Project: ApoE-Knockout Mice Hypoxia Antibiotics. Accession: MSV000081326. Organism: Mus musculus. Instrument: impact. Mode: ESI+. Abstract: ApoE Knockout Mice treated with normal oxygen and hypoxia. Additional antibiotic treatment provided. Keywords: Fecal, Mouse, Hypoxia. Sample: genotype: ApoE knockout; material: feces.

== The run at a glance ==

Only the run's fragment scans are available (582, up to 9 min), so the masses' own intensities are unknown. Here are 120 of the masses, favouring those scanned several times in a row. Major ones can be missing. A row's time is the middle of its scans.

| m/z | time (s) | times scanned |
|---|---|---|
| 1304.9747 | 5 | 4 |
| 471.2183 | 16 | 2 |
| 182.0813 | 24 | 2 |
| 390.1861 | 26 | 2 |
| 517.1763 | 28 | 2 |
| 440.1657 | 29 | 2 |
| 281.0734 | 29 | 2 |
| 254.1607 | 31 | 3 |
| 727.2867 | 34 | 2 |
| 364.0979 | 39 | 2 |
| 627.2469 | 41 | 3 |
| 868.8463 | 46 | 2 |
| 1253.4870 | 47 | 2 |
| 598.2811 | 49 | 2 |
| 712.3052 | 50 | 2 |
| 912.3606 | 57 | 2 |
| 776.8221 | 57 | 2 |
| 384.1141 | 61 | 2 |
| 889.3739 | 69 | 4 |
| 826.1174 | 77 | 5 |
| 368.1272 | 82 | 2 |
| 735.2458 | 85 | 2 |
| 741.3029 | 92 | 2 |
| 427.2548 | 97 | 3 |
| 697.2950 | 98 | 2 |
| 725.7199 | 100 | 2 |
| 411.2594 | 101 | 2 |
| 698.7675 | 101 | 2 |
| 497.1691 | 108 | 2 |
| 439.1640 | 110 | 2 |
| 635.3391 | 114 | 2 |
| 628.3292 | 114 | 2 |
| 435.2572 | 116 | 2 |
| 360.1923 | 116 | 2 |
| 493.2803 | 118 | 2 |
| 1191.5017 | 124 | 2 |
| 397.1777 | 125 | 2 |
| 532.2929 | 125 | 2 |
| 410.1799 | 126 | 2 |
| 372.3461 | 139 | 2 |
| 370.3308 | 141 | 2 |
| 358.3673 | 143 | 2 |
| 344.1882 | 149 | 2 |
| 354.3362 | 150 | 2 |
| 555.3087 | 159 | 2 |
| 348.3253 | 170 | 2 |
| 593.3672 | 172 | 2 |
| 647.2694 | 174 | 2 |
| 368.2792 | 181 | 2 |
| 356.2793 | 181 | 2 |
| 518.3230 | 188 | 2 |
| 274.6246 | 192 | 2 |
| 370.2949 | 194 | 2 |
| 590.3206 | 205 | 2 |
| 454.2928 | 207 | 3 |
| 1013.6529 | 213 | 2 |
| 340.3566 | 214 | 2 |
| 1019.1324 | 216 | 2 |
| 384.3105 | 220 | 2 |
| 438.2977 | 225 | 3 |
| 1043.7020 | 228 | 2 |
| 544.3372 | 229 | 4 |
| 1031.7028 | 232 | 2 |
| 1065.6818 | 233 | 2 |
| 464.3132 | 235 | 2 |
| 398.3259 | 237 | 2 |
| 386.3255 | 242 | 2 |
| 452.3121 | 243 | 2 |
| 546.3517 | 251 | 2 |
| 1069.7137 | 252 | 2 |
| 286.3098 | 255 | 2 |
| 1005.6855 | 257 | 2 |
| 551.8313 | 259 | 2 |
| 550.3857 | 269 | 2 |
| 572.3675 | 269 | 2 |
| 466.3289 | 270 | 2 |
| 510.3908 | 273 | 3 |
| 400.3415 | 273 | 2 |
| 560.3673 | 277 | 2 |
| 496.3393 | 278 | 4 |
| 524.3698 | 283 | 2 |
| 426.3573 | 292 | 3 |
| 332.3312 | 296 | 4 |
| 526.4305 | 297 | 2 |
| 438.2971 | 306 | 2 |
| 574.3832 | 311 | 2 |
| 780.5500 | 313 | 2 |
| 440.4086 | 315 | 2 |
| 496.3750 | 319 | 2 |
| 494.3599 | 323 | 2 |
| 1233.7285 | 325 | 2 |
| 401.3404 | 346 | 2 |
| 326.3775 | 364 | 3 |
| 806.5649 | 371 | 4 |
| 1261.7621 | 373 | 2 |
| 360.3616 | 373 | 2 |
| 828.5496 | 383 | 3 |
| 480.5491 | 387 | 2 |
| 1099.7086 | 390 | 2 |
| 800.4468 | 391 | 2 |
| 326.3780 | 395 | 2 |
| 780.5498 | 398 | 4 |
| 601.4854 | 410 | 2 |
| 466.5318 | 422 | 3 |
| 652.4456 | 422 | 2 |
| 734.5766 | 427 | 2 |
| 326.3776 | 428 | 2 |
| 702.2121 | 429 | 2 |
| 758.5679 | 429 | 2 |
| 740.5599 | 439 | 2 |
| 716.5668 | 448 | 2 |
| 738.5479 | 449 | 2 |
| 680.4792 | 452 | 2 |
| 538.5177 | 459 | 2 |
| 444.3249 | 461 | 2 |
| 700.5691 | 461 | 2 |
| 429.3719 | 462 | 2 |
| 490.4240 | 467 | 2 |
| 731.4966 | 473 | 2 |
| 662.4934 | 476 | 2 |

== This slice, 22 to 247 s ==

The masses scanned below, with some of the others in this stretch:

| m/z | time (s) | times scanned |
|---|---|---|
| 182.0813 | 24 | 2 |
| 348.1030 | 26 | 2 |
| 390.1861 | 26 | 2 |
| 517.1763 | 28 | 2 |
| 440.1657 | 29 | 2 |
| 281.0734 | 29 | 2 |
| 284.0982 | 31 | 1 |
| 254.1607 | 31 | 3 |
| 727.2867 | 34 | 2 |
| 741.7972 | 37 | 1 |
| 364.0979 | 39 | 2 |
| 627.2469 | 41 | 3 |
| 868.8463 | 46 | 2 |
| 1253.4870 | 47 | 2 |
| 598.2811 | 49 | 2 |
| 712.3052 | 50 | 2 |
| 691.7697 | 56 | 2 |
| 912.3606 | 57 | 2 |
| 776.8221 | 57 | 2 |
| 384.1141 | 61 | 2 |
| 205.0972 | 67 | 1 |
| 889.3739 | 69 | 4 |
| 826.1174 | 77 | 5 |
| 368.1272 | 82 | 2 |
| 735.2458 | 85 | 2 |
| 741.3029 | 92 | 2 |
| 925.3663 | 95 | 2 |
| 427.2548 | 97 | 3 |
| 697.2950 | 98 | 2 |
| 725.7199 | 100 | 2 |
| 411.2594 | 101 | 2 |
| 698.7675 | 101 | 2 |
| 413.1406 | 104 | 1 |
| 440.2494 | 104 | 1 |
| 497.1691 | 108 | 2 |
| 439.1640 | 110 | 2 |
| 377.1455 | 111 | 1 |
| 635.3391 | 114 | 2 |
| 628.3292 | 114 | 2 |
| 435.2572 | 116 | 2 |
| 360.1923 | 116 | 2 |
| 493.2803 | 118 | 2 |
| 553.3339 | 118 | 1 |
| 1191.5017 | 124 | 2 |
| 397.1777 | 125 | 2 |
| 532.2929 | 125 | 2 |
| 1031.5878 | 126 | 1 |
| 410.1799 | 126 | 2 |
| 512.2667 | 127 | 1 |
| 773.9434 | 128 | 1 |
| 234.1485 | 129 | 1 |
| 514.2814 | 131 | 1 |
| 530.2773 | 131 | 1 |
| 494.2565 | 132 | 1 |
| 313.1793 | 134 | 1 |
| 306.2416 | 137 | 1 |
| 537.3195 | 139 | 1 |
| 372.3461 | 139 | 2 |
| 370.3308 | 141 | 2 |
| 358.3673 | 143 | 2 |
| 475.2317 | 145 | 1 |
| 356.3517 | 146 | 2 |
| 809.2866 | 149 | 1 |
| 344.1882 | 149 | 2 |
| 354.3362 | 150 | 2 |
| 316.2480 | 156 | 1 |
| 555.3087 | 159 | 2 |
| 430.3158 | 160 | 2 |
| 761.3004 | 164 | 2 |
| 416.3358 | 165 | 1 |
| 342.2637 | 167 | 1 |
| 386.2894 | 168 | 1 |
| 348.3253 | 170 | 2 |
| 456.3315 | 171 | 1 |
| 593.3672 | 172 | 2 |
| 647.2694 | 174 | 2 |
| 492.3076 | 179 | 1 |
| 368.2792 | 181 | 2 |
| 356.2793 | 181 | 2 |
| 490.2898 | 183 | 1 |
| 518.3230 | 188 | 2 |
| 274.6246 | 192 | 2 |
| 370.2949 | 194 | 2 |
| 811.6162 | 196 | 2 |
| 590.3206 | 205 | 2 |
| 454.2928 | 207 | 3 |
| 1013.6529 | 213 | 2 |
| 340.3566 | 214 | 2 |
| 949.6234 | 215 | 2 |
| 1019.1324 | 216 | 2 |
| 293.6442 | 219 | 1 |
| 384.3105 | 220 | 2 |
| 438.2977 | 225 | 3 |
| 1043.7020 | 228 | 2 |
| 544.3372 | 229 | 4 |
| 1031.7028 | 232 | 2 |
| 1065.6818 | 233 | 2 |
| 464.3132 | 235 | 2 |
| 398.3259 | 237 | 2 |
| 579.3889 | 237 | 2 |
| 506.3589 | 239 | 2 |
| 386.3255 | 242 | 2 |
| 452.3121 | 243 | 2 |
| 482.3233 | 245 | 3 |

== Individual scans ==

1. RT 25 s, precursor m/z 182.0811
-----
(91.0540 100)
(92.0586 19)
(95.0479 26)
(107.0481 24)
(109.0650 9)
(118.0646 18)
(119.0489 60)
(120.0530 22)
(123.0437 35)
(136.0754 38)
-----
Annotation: Tentative: Tyrosine (C9H11NO3, [M+H]+), NC(Cc1ccc(O)cc1)C(=O)O, or a close isomer. Could also be 3-Hydroxyphenylalanine (NC(Cc1cccc(O)c1)C(=O)O). (Organic acids and derivatives > Carboxylic acids and derivatives).
Peak assignments:
- 91.0540 C7H7+ (loss of C2H5NO3)
- 107.0481 C7H7O+ (loss of C2H5NO2)
- 119.0489 C8H7O+ (loss of CH5NO2)
- 123.0437 C7H7O2+ (loss of C2H5NO)
- 136.0754 C8H10NO+ (loss of CH2O2)

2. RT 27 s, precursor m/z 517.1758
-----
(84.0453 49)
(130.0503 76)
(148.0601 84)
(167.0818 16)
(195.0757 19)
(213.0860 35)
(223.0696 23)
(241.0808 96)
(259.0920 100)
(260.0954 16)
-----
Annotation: Composition C20H29N4O12+; not identified further. Class: Carboxylic acids and derivatives.
Peak assignments:
- 130.0503 C5H8NO3+
- 148.0601 C5H10NO4+
- 167.0818 C8H11N2O2+
- 195.0757 C9H11N2O3+
- 213.0860 C9H13N2O4+
- 241.0808 C10H13N2O5+
- 259.0920 C10H15N2O6+

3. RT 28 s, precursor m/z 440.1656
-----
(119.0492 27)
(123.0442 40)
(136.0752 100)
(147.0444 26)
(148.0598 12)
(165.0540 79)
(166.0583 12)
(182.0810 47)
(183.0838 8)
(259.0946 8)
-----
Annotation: C19H26N3O9+; most likely C19H25N3O9 as [M+H]+. No structure assigned. Class: Carboxylic acids and derivatives.
Possible structures for C19H25N3O9 [M+H]+ (probability):
- Glu-Glu-Tyr, NC(CCC(=O)O)C(=O)NC(CCC(=O)O)C(=O)NC(Cc1ccc(O)cc1)C(=O)O (0.43)
- something else (0.57)
Peak assignments:
- 119.0492 C8H7O+
- 123.0442 C7H7O2+
- 136.0752 C8H10NO+
- 147.0444 C9H7O2+
- 148.0598 C5H10NO4+
- 165.0540 C9H9O3+
- 182.0810 C9H12NO3+

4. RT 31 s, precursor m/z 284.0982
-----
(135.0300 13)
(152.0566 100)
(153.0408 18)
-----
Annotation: C10H14N5O5+; most likely C10H13N5O5 as [M+H]+. No structure assigned. Class: Purine nucleosides.
Possible structures for C10H13N5O5 [M+H]+ (probability):
- Guanosine, Nc1nc2c(ncn2C2OC(CO)C(O)C2O)c(=O)[nH]1 (0.42)
- something else (0.58)
Peak assignments:
- 135.0300 C5H3N4O+
- 152.0566 C5H6N5O+
- 153.0408 C5H5N4O2+

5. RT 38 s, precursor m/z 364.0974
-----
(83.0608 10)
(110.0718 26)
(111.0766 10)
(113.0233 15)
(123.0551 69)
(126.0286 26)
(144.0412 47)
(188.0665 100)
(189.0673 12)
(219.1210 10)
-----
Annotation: C12H18N3O10+; most likely C12H17N3O10 as [M+H]+. No structure assigned.
Possible structures for C12H17N3O10 [M+H]+ (probability):
- O=C(O)C1OC(OCCn2c([N+](=O)[O-])cnc2CO)C(O)C(O)C1O (0.48)
- O=C(O)C1OC(OCc2ncc([N+](=O)[O-])n2CCO)C(O)C(O)C1O (in silico) (0.08)
- something else (0.44)
Peak assignments:
- 83.0608 C4H7N2+
- 110.0718 C5H8N3+
- 113.0233 C5H5O3+
- 123.0551 C6H7N2O+
- 188.0665 C6H10N3O4+

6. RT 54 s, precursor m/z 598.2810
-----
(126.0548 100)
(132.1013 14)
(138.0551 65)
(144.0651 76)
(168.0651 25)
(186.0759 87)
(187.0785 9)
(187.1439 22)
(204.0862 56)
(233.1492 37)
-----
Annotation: C24H44N3O14+; most likely C24H43N3O14 as [M+H]+. No structure assigned.
Possible structures for C24H43N3O14 [M+H]+ (probability):
- CCC(C)C(NC(=O)C(N)C(C)OC1OC(CO)C(O)C(OC2OC(CO)C(O)C(O)C2O)C1NC(C)=O)C(=O)O (in silico) (0.08)
- CC(=O)NC1C(OC(C)C(N)C(=O)NC(CC(C)C)C(=O)O)OC(CO)C(O)C1OC1OC(CO)C(O)C(O)C1O (in silico) (0.04)
- something else (0.88)
Peak assignments:
- 126.0548 C6H8NO2+
- 132.1013 C6H14NO2+
- 138.0551 C7H8NO2+
- 144.0651 C6H10NO3+
- 168.0651 C8H10NO3+
- 186.0759 C8H12NO4+
- 187.1439 C9H19N2O2+
- 204.0862 C8H14NO5+
- 233.1492 C10H21N2O4+

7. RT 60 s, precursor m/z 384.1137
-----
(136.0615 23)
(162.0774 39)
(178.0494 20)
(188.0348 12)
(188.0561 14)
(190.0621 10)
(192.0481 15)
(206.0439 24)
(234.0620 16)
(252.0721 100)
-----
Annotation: C14H17N5O8, [M+H]+: S-N6-succinyladenosine or an isomer (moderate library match). O=C(O)CC(Nc1ncnc2c1ncn2C1OC(CO)C(O)C1O)C(=O)O.
Peak assignments:
- 136.0615 C5H6N5+
- 162.0774 C7H8N5+
- 234.0620 C9H8N5O3+
- 252.0721 C9H10N5O4+

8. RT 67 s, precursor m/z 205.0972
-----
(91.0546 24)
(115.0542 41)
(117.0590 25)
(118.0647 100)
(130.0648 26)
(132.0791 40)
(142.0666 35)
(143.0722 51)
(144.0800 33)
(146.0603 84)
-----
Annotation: [M+H]+ of C11H12N2O2. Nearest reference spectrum Tryptophan, [nH]1cc(CC(N)C(=O)O)c2ccccc12; the fit is partial, so an isomer is as likely.
Peak assignments:
- 91.0546 C7H7+
- 115.0542 C9H7+ (loss of C2H6N2O2)
- 118.0647 C8H8N+ (loss of C3H5NO2)
- 130.0648 C9H8N+ (loss of C2H5NO2)
- 143.0722 C10H9N+•
- 144.0800 C10H10N+ (loss of CH3NO2)
- 146.0603 C9H8NO+ (loss of C2H5NO)

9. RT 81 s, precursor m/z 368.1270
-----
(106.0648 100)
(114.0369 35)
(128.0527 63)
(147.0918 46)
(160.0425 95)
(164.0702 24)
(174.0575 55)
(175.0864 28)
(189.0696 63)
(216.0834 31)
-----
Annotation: C16H22N3O5S+; most likely C16H21N3O5S as [M+H]+. No structure assigned. Class: Carboxylic acids and derivatives.
Possible structures for C16H21N3O5S [M+H]+ (probability):
- CC1(C)SC(C(NC(=O)C(N)c2ccccc2)C(=O)O)NC1C(=O)O (0.48)
- something else (0.52)
Peak assignments:
- 106.0648 C7H8N+
- 114.0369 C5H8NS+
- 128.0527 C6H10NS+
- 147.0918 C9H11N2+
- 160.0425 C6H10NO2S+
- 164.0702 C9H10NO2+
- 174.0575 C7H12NO2S+
- 175.0864 C10H11N2O+
- 216.0834 C13H14NS+

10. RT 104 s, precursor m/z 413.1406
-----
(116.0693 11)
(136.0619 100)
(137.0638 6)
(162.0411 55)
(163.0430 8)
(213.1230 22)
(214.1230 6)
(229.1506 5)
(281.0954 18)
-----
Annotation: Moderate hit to N6-Threonylcarbamoyladenosine, CC(O)C(NC(=O)Nc1ncnc2c1ncn2C1OC(CO)C(O)C1O)C(=O)O; C15H20N6O8 as [M+H]+. The formula is firmer than the structure. (Nucleosides, nucleotides, and analogues > Purine nucleosides).
Peak assignments:
- 136.0619 C5H6N5+
- 162.0411 C6H4N5O+

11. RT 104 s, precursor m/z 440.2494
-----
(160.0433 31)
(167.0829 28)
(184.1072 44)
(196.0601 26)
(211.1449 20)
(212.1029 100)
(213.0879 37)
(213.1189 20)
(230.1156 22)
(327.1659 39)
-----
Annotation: C20H34N5O6+; most likely C20H33N5O6 as [M+H]+. No structure assigned.
Possible structures for C20H33N5O6 [M+H]+ (probability):
- CCC(C)C(N)C(=O)N1CCCC1C(=O)NC(CC(N)=O)C(=O)N1CCCC1C(=O)O (in silico) (0.07)
- CC(C)CC(N)C(=O)N1CCCC1C(=O)NC(CC(N)=O)C(=O)N1CCCC1C(=O)O (in silico) (0.05)
- something else (0.88)
Peak assignments:
- 184.1072 C8H14N3O2+
- 196.0601 C9H10NO4+
- 211.1449 C11H19N2O2+
- 212.1029 C9H14N3O3+
- 213.0879 C9H13N2O4+
- 213.1189 C5H17N4O5+
- 327.1659 C14H23N4O5+

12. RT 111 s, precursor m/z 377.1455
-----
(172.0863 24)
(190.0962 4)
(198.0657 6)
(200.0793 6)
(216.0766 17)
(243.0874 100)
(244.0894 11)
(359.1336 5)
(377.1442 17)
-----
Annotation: Tentative: Riboflavin (C17H20N4O6, [M+H]+), Cc1cc2nc3c(=O)[nH]c(=O)nc-3n(CC(O)C(O)C(O)CO)c2cc1C, or a close isomer. (Pteridines and derivatives).
Peak assignments:
- 172.0863 C10H10N3+
- 190.0962 C10H12N3O+
- 198.0657 C11H8N3O+
- 216.0766 C11H10N3O2+
- 377.1442 C17H21N4O6+ (precursor)

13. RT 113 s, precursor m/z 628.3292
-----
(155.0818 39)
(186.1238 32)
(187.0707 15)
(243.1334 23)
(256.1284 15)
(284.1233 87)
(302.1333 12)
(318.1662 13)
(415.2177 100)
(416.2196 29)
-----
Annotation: C27H46N7O10+; most likely C27H45N7O10 as [M+H]+. No structure assigned.
Possible structures for C27H45N7O10 [M+H]+ (probability):
- CCC(C)C(NC(=O)C(CCC(=O)O)NC(=O)CNC(=O)C1CCCN1C(=O)C(NC(=O)C(N)CC(N)=O)C(C)C)C(=O)O (in silico) (0.08)
- CC(C)CC(NC(=O)C(CCC(=O)O)NC(=O)CNC(=O)C1CCCN1C(=O)C(NC(=O)C(N)CC(N)=O)C(C)C)C(=O)O (in silico) (0.03)
- something else (0.89)
Peak assignments:
- 155.0818 C7H11N2O2+
- 186.1238 C8H16N3O2+
- 187.0707 C7H11N2O4+
- 243.1334 C11H19N2O4+
- 256.1284 C11H18N3O4+
- 284.1233 C12H18N3O5+
- 302.1333 C12H20N3O6+
- 415.2177 C18H31N4O7+

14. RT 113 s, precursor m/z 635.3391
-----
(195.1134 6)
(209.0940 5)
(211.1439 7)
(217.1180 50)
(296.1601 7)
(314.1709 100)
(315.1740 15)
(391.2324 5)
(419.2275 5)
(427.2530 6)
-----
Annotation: C30H47N6O9+; most likely C30H46N6O9 as [M+H]+. No structure assigned. Class: Polypeptides.
Possible structures for C30H46N6O9 [M+H]+ (probability):
- CC(C)CC(NC(=O)C1CCCN1C(=O)C1CCC(=O)N1)C(=O)N1CCCC1C(=O)N1CCCC1C(=O)NC(C(=O)O)C(C)O (in silico) (0.13)
- CCC(C)C(NC(=O)C1CCCN1C(=O)C1CCC(=O)N1)C(=O)N1CCCC1C(=O)N1CCCC1C(=O)NC(C(=O)O)C(C)O (in silico) (0.03)
- something else (0.84)
Peak assignments:
- 195.1134 C10H15N2O2+
- 211.1439 C11H19N2O2+
- 217.1180 C9H17N2O4+
- 296.1601 C14H22N3O4+
- 314.1709 C14H24N3O5+

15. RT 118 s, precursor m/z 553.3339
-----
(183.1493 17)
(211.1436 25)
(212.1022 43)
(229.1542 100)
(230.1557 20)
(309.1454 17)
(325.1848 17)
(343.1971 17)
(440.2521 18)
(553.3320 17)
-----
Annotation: C26H45N6O7+; most likely C26H44N6O7 as [M+H]+. No structure assigned.
Peak assignments:
- 183.1493 C10H19N2O+
- 211.1436 C11H19N2O2+
- 212.1022 C9H14N3O3+
- 229.1542 C11H21N2O3+
- 309.1454 C15H21N2O5+
- 325.1848 C15H25N4O4+
- 343.1971 C15H27N4O5+
- 553.3320 C26H45N6O7+ (precursor)

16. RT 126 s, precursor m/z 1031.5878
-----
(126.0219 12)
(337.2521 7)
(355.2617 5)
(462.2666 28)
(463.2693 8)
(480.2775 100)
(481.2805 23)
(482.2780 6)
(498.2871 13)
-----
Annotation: Composition C52H91N2O14S2+; not identified further. Class: Steroids and steroid derivatives.
Peak assignments:
- 126.0219 C2H8NO3S+
- 355.2617 C24H35O2+

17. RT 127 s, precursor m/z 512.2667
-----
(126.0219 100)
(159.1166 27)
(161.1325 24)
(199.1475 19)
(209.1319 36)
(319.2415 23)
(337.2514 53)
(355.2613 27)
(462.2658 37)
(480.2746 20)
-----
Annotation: Composition C26H42NO7S+; not identified further. Class: Steroids and steroid derivatives.
Peak assignments:
- 126.0219 C2H8NO3S+
- 159.1166 C12H15+
- 161.1325 C12H17+
- 199.1475 C15H19+
- 209.1319 C16H17+
- 319.2415 C24H31+
- 337.2514 C24H33O+
- 355.2613 C24H35O2+

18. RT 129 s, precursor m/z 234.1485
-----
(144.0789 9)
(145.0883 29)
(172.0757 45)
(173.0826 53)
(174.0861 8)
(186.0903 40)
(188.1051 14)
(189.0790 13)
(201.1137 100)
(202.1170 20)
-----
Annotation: Composition C14H20NO2+; not identified further.
Peak assignments:
- 145.0883 C10H11N+•
- 172.0757 C11H10NO+
- 173.0826 C11H11NO+•
- 186.0903 C12H12NO+
- 201.1137 C13H15NO+•

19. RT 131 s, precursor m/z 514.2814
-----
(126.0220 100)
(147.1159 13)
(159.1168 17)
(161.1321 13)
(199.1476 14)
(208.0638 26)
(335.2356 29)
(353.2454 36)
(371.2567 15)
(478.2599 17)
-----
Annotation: C26H44NO7S+; most likely C26H43NO7S as [M+H]+. No structure assigned. Class: Steroids and steroid derivatives.
Possible structures for C26H43NO7S [M+H]+ (probability):
- CC(CCC(=O)NCCS(=O)(=O)O)C1CCC2C3C(=O)C(O)C4CC(O)CCC4(C)C3CCC12C (in silico) (0.08)
- 7-oxo-taurodeoxycholate, CC(CCC(=O)NCCS(=O)(=O)O)C1CCC2C3C(=O)CC4CC(O)CCC4(C)C3CC(O)C12C (0.03)
- something else (0.89)
Peak assignments:
- 126.0220 C2H8NO3S+
- 147.1159 C11H15+
- 159.1168 C12H15+
- 161.1321 C12H17+
- 199.1476 C15H19+
- 208.0638 C7H14NO4S+
- 335.2356 C24H31O+
- 353.2454 C24H33O2+
- 371.2567 C24H35O3+
- 478.2599 C26H40NO5S+ (loss of 2 H2O)

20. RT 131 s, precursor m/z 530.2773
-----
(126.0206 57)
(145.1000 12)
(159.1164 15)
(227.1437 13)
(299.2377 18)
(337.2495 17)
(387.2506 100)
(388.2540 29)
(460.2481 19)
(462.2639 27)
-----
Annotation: Composition C26H44NO8S+; not identified further.
Peak assignments:
- 145.1000 C11H13+
- 159.1164 C12H15+
- 227.1437 C16H19O+
- 299.2377 C21H31O+
- 387.2506 C24H35O4+
- 460.2481 C23H40O7S+•

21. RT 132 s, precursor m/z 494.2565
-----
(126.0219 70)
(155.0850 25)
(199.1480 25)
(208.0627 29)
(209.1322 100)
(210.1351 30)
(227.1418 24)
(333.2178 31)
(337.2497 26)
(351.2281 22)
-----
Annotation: Composition C26H40NO6S+; not identified further. Class: Steroids and steroid derivatives.
Possible structures (probability):
- CC(CCC(=O)NCCS(=O)(=O)O)C1CCC2C3C(O)CC4=CC(=O)CCC4(C)C3CC(O)C12C as [M+H-H2O]+ (in silico) (0.12)
- CC(CCC(=O)NCCS(=O)(=O)O)C1CCC2C3C=CC4=CC(=O)CCC4(C)C3CC(O)C12C as [M+H]+ (in silico) (0.09)
- something else (0.79)
Peak assignments:
- 126.0219 C2H8NO3S+
- 155.0850 C12H11+
- 199.1480 C15H19+
- 208.0627 C7H14NO4S+
- 209.1322 C16H17+
- 227.1418 C16H19O+

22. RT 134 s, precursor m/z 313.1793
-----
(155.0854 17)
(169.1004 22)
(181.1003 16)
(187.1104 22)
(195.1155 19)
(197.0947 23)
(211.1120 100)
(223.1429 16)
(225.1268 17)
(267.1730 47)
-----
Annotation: Composition C20H25O3+; not identified further.
Peak assignments:
- 155.0854 C12H11+
- 169.1004 C13H13+
- 181.1003 C14H13+
- 187.1104 C13H15O+
- 195.1155 C15H15+
- 197.0947 C14H13O+
- 211.1120 C15H15O+
- 225.1268 C16H17O+ (loss of C4H8O2)
- 267.1730 C19H23O+ (loss of CH2O2)

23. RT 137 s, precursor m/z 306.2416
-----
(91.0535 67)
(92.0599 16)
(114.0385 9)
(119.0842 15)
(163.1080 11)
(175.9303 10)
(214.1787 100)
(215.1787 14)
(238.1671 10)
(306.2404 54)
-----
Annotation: Composition C19H32NO2+; not identified further.
Peak assignments:
- 91.0535 C7H7+
- 214.1787 C12H24NO2+ (loss of C7H8)
- 215.1787 C16H23+ (loss of C3H9NO2)
- 306.2404 C19H32NO2+ (precursor)

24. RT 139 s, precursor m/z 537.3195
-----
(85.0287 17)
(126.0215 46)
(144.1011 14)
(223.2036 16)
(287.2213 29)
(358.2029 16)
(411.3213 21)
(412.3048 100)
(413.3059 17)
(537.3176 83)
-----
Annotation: C25H49N2O8S+; most likely C25H48N2O8S as [M+H]+. No structure assigned.
Possible structures for C25H48N2O8S [M+H]+ (probability):
- C[N+](C)(C)CC(CC(=O)[O-])OC(=O)CCCCCCCCCCCCCCC(=O)NCCS(=O)(=O)O (in silico) (0.22)
- something else (0.78)
Peak assignments:
- 85.0287 C4H5O2+
- 126.0215 C2H8NO3S+
- 144.1011 C7H14NO2+
- 287.2213 C16H31O4+
- 358.2029 C18H32NO4S+
- 411.3213 C23H43N2O4+
- 412.3048 C23H42NO5+
- 537.3176 C25H49N2O8S+ (precursor)

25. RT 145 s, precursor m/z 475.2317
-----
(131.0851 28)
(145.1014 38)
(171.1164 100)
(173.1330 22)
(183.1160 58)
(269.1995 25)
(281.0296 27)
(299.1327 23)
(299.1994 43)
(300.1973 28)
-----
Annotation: Composition C26H35O8+; not identified further.
Peak assignments:
- 131.0851 C10H11+
- 145.1014 C11H13+
- 171.1164 C13H15+
- 173.1330 C13H17+
- 183.1160 C14H15+
- 281.0296 C12H9O8+
- 299.1994 C20H27O2+

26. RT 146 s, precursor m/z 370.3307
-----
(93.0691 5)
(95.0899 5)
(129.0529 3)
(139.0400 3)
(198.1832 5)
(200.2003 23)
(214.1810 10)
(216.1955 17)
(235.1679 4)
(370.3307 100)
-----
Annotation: Composition C22H44NO3+; not identified further.
Peak assignments:
- 93.0691 C7H9+
- 200.2003 C12H26NO+
- 214.1810 C12H24NO2+
- 216.1955 C12H26NO2+
- 370.3307 C22H44NO3+ (precursor)

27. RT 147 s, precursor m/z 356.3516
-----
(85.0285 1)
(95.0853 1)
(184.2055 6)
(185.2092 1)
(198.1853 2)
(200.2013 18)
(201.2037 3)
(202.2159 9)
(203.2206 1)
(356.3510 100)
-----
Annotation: Composition C22H46NO2+; not identified further.
Peak assignments:
- 85.0285 C4H5O2+
- 95.0853 C7H11+
- 184.2055 C12H26N+
- 198.1853 C12H24NO+
- 200.2013 C12H26NO+
- 202.2159 C12H28NO+
- 356.3510 C22H46NO2+ (precursor)

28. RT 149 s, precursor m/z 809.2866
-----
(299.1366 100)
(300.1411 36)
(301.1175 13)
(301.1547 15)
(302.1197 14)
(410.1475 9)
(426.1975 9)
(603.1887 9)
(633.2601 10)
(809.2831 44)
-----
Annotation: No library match. Formula: undetermined.

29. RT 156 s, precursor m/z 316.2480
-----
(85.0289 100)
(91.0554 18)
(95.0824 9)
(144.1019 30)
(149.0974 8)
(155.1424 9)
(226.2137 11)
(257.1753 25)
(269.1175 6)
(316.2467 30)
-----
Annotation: Fragments are those of a acylcarnitine. Mass fits CAR 10:0, C17H33NO4, as [M+H]+.
Peak assignments:
- 85.0289 C4H5O2+
- 144.1019 C7H14NO2+
- 155.1424 C10H19O+
- 257.1753 C14H25O4+ (loss of C3H9N)
- 316.2467 C17H34NO4+ (precursor)

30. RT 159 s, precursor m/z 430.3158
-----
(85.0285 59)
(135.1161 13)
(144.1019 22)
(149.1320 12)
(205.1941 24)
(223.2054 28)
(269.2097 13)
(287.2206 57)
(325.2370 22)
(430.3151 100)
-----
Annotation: [M+H]+ of CAR 16:1;O2, C23H43NO6 (rule-based lipid annotation).
Peak assignments:
- 85.0285 C4H5O2+
- 135.1161 C10H15+
- 144.1019 C7H14NO2+
- 149.1320 C11H17+
- 205.1941 C15H25+
- 223.2054 C15H27O+
- 269.2097 C16H29O3+
- 287.2206 C16H31O4+
- 325.2370 C19H33O4+
- 430.3151 C23H44NO6+ (precursor)

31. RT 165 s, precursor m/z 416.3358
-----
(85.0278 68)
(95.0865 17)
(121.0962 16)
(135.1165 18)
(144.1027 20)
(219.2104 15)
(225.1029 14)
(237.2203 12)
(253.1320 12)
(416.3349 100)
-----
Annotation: Lipid: CAR 16:0;O (C23H45NO5, [M+H]+).
Peak assignments:
- 85.0278 C4H5O2+
- 135.1165 C10H15+
- 144.1027 C7H14NO2+
- 219.2104 C16H27+
- 237.2203 C16H29O+
- 416.3349 C23H46NO5+ (precursor)

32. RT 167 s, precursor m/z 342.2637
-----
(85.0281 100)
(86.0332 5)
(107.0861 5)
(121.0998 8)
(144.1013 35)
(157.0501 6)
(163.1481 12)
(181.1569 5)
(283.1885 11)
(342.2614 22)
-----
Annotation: CAR 12:1, C19H35NO4, [M+H]+; acylcarnitine by its class-specific fragments.
Peak assignments:
- 85.0281 C4H5O2+
- 107.0861 C8H11+
- 144.1013 C7H14NO2+
- 157.0501 C7H9O4+
- 163.1481 C12H19+
- 283.1885 C16H27O4+ (loss of C3H9N)
- 342.2614 C19H36NO4+ (precursor)

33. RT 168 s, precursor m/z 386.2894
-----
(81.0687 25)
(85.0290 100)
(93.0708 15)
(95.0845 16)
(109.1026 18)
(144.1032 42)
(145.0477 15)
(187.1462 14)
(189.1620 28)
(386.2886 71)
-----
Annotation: Fragments are those of a acylcarnitine. Mass fits CAR 14:1;O, C21H39NO5, as [M+H]+.
Peak assignments:
- 85.0290 C4H5O2+
- 95.0845 C7H11+
- 386.2886 C21H40NO5+ (precursor)

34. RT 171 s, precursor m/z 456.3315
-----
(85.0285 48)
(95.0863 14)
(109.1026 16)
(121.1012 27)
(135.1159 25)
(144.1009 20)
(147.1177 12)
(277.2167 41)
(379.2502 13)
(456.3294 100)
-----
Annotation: Fragments are those of a acylcarnitine. Mass fits CAR 18:2;O2, C25H45NO6, as [M+H]+.
Peak assignments:
- 85.0285 C4H5O2+
- 95.0863 C7H11+
- 121.1012 C9H13+
- 135.1159 C10H15+
- 144.1009 C7H14NO2+
- 277.2167 C18H29O2+
- 456.3294 C25H46NO6+ (precursor)

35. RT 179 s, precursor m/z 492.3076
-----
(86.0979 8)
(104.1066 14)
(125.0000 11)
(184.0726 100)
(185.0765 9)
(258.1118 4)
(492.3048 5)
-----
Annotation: lysophosphatidylcholine; LPC 16:2; C24H46NO7P; [M+H]+. The chain is known only by its carbons and double bonds.
Peak assignments:
- 104.1066 C5H14NO+
- 125.0000 C2H6O4P+
- 184.0726 C5H15NO4P+
- 258.1118 C15H16NO3+
- 492.3048 C24H47NO7P+ (precursor)

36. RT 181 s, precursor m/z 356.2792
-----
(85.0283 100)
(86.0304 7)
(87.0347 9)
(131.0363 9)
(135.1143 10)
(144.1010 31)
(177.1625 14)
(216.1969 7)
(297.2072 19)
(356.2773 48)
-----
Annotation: Lipid: CAR 13:1 (C20H37NO4, [M+H]+).
Peak assignments:
- 85.0283 C4H5O2+
- 144.1010 C7H14NO2+
- 177.1625 C13H21+
- 297.2072 C17H29O4+ (loss of C3H9N)
- 356.2773 C20H38NO4+ (precursor)

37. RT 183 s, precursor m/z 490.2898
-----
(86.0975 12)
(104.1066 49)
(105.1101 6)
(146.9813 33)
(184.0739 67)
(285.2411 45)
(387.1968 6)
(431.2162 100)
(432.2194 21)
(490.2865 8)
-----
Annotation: Tentative: LPC 14:0 (C22H46NO7P, [M+Na]+). (lysophosphatidylcholine).
Peak assignments:
- 104.1066 C5H14NO+
- 146.9813 C2H5NaO4P+
- 285.2411 C17H33O3+
- 431.2162 C19H37NaO7P+ (loss of C3H9N)
- 490.2865 C22H46NNaO7P+ (precursor)

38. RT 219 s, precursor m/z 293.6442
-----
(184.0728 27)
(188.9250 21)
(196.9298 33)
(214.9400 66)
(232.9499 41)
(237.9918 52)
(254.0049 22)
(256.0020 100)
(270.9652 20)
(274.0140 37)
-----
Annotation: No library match. Formula: undetermined.

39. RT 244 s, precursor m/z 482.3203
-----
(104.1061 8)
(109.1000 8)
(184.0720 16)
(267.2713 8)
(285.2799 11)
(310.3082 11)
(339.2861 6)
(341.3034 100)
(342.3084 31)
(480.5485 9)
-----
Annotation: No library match. Formula: undetermined. Losses from the precursor: C2H8NO4P to 341.3034. By mass alone: 104.1061 C5H14NO+.

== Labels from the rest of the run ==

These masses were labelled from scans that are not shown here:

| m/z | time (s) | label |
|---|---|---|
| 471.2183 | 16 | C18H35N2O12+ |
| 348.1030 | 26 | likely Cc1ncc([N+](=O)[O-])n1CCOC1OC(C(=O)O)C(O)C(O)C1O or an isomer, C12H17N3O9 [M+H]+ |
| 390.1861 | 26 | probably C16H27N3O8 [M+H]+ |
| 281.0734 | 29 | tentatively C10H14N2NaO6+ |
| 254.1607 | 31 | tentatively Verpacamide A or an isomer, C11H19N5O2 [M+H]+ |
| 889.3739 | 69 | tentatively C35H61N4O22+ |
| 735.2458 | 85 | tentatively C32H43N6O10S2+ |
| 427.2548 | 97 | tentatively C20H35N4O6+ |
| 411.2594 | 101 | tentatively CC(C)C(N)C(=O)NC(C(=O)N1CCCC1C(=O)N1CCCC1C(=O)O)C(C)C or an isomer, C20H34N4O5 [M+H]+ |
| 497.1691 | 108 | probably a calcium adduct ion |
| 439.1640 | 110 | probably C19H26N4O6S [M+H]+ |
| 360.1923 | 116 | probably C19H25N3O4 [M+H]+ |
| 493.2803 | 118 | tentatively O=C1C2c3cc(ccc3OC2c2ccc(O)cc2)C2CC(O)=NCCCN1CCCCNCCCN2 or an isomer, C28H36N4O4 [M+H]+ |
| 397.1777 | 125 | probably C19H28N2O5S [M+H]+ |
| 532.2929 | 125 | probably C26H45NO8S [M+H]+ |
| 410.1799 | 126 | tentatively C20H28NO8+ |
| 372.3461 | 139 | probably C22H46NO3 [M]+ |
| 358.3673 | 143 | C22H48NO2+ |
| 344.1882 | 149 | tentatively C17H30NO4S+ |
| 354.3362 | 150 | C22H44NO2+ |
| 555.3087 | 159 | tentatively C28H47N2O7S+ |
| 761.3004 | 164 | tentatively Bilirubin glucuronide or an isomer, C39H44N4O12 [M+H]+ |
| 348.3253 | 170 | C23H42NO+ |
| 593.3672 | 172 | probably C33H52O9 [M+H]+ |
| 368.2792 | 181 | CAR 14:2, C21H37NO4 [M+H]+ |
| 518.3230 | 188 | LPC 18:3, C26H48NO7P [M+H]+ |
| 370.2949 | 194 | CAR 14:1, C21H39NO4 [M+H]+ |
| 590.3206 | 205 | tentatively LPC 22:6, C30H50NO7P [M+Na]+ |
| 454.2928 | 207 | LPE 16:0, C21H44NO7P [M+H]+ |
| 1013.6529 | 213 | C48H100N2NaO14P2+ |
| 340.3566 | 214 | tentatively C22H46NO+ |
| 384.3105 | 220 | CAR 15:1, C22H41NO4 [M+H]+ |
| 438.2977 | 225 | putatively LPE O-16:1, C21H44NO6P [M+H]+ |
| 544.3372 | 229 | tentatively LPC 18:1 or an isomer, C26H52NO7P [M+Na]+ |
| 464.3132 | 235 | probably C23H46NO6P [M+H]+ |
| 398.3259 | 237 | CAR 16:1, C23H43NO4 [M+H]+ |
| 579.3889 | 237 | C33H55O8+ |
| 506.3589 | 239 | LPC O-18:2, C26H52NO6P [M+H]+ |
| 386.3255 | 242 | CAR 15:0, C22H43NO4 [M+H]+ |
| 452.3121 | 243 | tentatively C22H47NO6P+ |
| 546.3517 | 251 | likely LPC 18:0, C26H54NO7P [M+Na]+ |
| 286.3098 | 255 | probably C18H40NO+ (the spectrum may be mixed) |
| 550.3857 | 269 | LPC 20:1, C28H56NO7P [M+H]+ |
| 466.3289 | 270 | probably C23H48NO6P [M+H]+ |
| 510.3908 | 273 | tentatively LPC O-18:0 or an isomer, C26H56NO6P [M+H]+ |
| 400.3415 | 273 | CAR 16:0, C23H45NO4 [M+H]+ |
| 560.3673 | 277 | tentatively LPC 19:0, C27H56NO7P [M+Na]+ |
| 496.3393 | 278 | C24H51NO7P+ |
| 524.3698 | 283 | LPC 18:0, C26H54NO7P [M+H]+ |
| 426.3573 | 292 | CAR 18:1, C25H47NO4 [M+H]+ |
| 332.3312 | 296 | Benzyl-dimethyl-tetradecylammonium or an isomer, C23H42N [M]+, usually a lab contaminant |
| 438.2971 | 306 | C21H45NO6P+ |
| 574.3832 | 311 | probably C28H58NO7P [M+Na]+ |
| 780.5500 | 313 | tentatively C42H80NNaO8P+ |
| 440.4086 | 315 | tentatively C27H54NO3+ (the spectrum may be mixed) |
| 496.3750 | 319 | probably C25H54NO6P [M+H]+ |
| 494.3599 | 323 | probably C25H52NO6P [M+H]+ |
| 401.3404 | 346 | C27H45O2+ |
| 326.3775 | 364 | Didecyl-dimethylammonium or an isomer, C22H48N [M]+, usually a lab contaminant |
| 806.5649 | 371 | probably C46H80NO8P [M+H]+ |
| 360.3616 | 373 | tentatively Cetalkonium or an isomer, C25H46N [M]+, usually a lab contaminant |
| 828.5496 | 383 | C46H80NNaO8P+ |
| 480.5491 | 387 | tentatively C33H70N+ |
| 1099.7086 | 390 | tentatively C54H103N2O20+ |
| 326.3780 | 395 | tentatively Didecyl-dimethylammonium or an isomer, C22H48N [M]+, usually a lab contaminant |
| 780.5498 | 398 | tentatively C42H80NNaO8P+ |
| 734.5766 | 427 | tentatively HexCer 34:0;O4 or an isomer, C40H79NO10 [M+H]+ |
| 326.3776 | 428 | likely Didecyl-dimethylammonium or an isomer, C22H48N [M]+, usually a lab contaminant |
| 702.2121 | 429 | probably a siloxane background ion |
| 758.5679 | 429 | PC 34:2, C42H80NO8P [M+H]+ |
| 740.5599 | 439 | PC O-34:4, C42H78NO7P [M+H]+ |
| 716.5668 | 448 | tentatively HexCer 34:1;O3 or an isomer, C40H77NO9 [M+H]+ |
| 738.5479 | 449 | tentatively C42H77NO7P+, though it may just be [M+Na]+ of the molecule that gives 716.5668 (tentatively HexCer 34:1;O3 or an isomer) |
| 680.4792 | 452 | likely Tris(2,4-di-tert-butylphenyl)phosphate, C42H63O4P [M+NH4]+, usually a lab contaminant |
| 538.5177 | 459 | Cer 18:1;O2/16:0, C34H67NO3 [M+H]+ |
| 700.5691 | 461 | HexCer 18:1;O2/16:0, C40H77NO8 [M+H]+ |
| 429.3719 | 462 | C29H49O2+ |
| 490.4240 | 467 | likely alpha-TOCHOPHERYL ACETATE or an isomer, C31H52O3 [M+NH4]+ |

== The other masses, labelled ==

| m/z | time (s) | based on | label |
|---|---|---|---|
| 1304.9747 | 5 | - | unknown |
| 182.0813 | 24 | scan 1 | tentatively Tyrosine or an isomer, C9H11NO3 [M+H]+ |
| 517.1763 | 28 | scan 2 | C20H29N4O12+ |
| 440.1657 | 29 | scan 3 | probably C19H25N3O9 [M+H]+ |
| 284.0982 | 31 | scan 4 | probably C10H13N5O5 [M+H]+ |
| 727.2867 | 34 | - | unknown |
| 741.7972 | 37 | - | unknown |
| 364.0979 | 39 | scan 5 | probably C12H17N3O10 [M+H]+ |
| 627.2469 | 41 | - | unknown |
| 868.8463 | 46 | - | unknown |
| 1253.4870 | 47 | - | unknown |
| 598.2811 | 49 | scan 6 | probably C24H43N3O14 [M+H]+ |
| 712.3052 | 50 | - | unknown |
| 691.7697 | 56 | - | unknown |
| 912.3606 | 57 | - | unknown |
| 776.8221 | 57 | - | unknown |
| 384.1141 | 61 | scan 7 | tentatively S-N6-succinyladenosine or an isomer, C14H17N5O8 [M+H]+ |
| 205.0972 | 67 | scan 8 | tentatively Tryptophan or an isomer, C11H12N2O2 [M+H]+ |
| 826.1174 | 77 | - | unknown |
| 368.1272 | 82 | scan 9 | probably C16H21N3O5S [M+H]+ |
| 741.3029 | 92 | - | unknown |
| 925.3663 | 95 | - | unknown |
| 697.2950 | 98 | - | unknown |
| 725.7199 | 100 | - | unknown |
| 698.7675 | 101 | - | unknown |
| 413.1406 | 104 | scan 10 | tentatively N6-Threonylcarbamoyladenosine or an isomer, C15H20N6O8 [M+H]+ |
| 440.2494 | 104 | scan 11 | probably C20H33N5O6 [M+H]+ |
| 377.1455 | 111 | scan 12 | tentatively Riboflavin or an isomer, C17H20N4O6 [M+H]+ |
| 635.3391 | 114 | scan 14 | probably C30H46N6O9 [M+H]+ |
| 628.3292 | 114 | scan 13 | probably C27H45N7O10 [M+H]+ |
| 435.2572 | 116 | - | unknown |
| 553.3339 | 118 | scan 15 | probably C26H44N6O7 [M+H]+ |
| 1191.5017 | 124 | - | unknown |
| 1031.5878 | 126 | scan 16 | C52H91N2O14S2+ |
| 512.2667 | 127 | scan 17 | C26H42NO7S+ |
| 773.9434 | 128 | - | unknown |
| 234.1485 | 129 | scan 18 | C14H20NO2+ |
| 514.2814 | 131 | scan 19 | probably C26H43NO7S [M+H]+ |
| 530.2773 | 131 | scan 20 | C26H44NO8S+ |
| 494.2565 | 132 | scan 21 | C26H40NO6S+ |
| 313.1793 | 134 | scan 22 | C20H25O3+ |
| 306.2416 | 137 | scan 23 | C19H32NO2+ |
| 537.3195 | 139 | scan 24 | probably C25H48N2O8S [M+H]+ |
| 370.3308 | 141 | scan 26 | C22H44NO3+ |
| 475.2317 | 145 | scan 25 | C26H35O8+ |
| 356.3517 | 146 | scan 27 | C22H46NO2+ |
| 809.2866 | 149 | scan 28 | unknown |
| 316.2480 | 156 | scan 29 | CAR 10:0, C17H33NO4 [M+H]+ |
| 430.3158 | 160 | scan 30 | CAR 16:1;O2, C23H43NO6 [M+H]+ |
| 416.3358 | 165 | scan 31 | CAR 16:0;O, C23H45NO5 [M+H]+ |
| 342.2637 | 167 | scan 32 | CAR 12:1, C19H35NO4 [M+H]+ |
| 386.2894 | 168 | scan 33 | CAR 14:1;O, C21H39NO5 [M+H]+ |
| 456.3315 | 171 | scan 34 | CAR 18:2;O2, C25H45NO6 [M+H]+ |
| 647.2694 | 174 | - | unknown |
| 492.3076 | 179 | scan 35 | LPC 16:2, C24H46NO7P [M+H]+ |
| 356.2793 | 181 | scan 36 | CAR 13:1, C20H37NO4 [M+H]+ |
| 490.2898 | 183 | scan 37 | tentatively LPC 14:0 or an isomer, C22H46NO7P [M+Na]+ |
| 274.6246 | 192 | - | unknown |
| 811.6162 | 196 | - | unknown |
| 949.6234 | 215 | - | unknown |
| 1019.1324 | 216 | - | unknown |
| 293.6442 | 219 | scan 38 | unknown |
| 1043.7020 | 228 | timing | probably [2M+H]+ of the molecule that gives 544.3372 (tentatively LPC 18:1 or an isomer) |
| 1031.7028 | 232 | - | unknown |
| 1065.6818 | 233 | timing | probably [2M+Na]+ of the molecule that gives 544.3372 (tentatively LPC 18:1 or an isomer) |
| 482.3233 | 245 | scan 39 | unknown |
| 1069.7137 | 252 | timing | probably [2M+Na]+ of the molecule that gives 546.3517 (likely LPC 18:0) |
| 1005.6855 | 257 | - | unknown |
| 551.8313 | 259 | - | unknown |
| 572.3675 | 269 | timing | probably [M+Na]+ of the molecule that gives 550.3857 (LPC 20:1) |
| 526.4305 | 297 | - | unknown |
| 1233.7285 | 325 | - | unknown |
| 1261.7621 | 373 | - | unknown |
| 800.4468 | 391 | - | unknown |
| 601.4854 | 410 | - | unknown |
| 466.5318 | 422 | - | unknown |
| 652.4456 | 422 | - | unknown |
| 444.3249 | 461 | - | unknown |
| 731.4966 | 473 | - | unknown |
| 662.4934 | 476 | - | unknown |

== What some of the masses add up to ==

- At 229 s, 3 masses probably come from one molecule, tentatively LPC 18:1 or an isomer (C26H52NO7P): 544.3372 [M+Na]+, 1043.7020 [2M+H]+ and 1065.6818 [2M+Na]+.
- At 251 s, 2 masses probably come from one molecule, likely LPC 18:0 (C26H54NO7P): 546.3517 [M+Na]+ and 1069.7137 [2M+Na]+.
- At 269 s, 2 masses probably come from one molecule, LPC 20:1 (C28H56NO7P): 550.3857 [M+H]+ and 572.3675 [M+Na]+.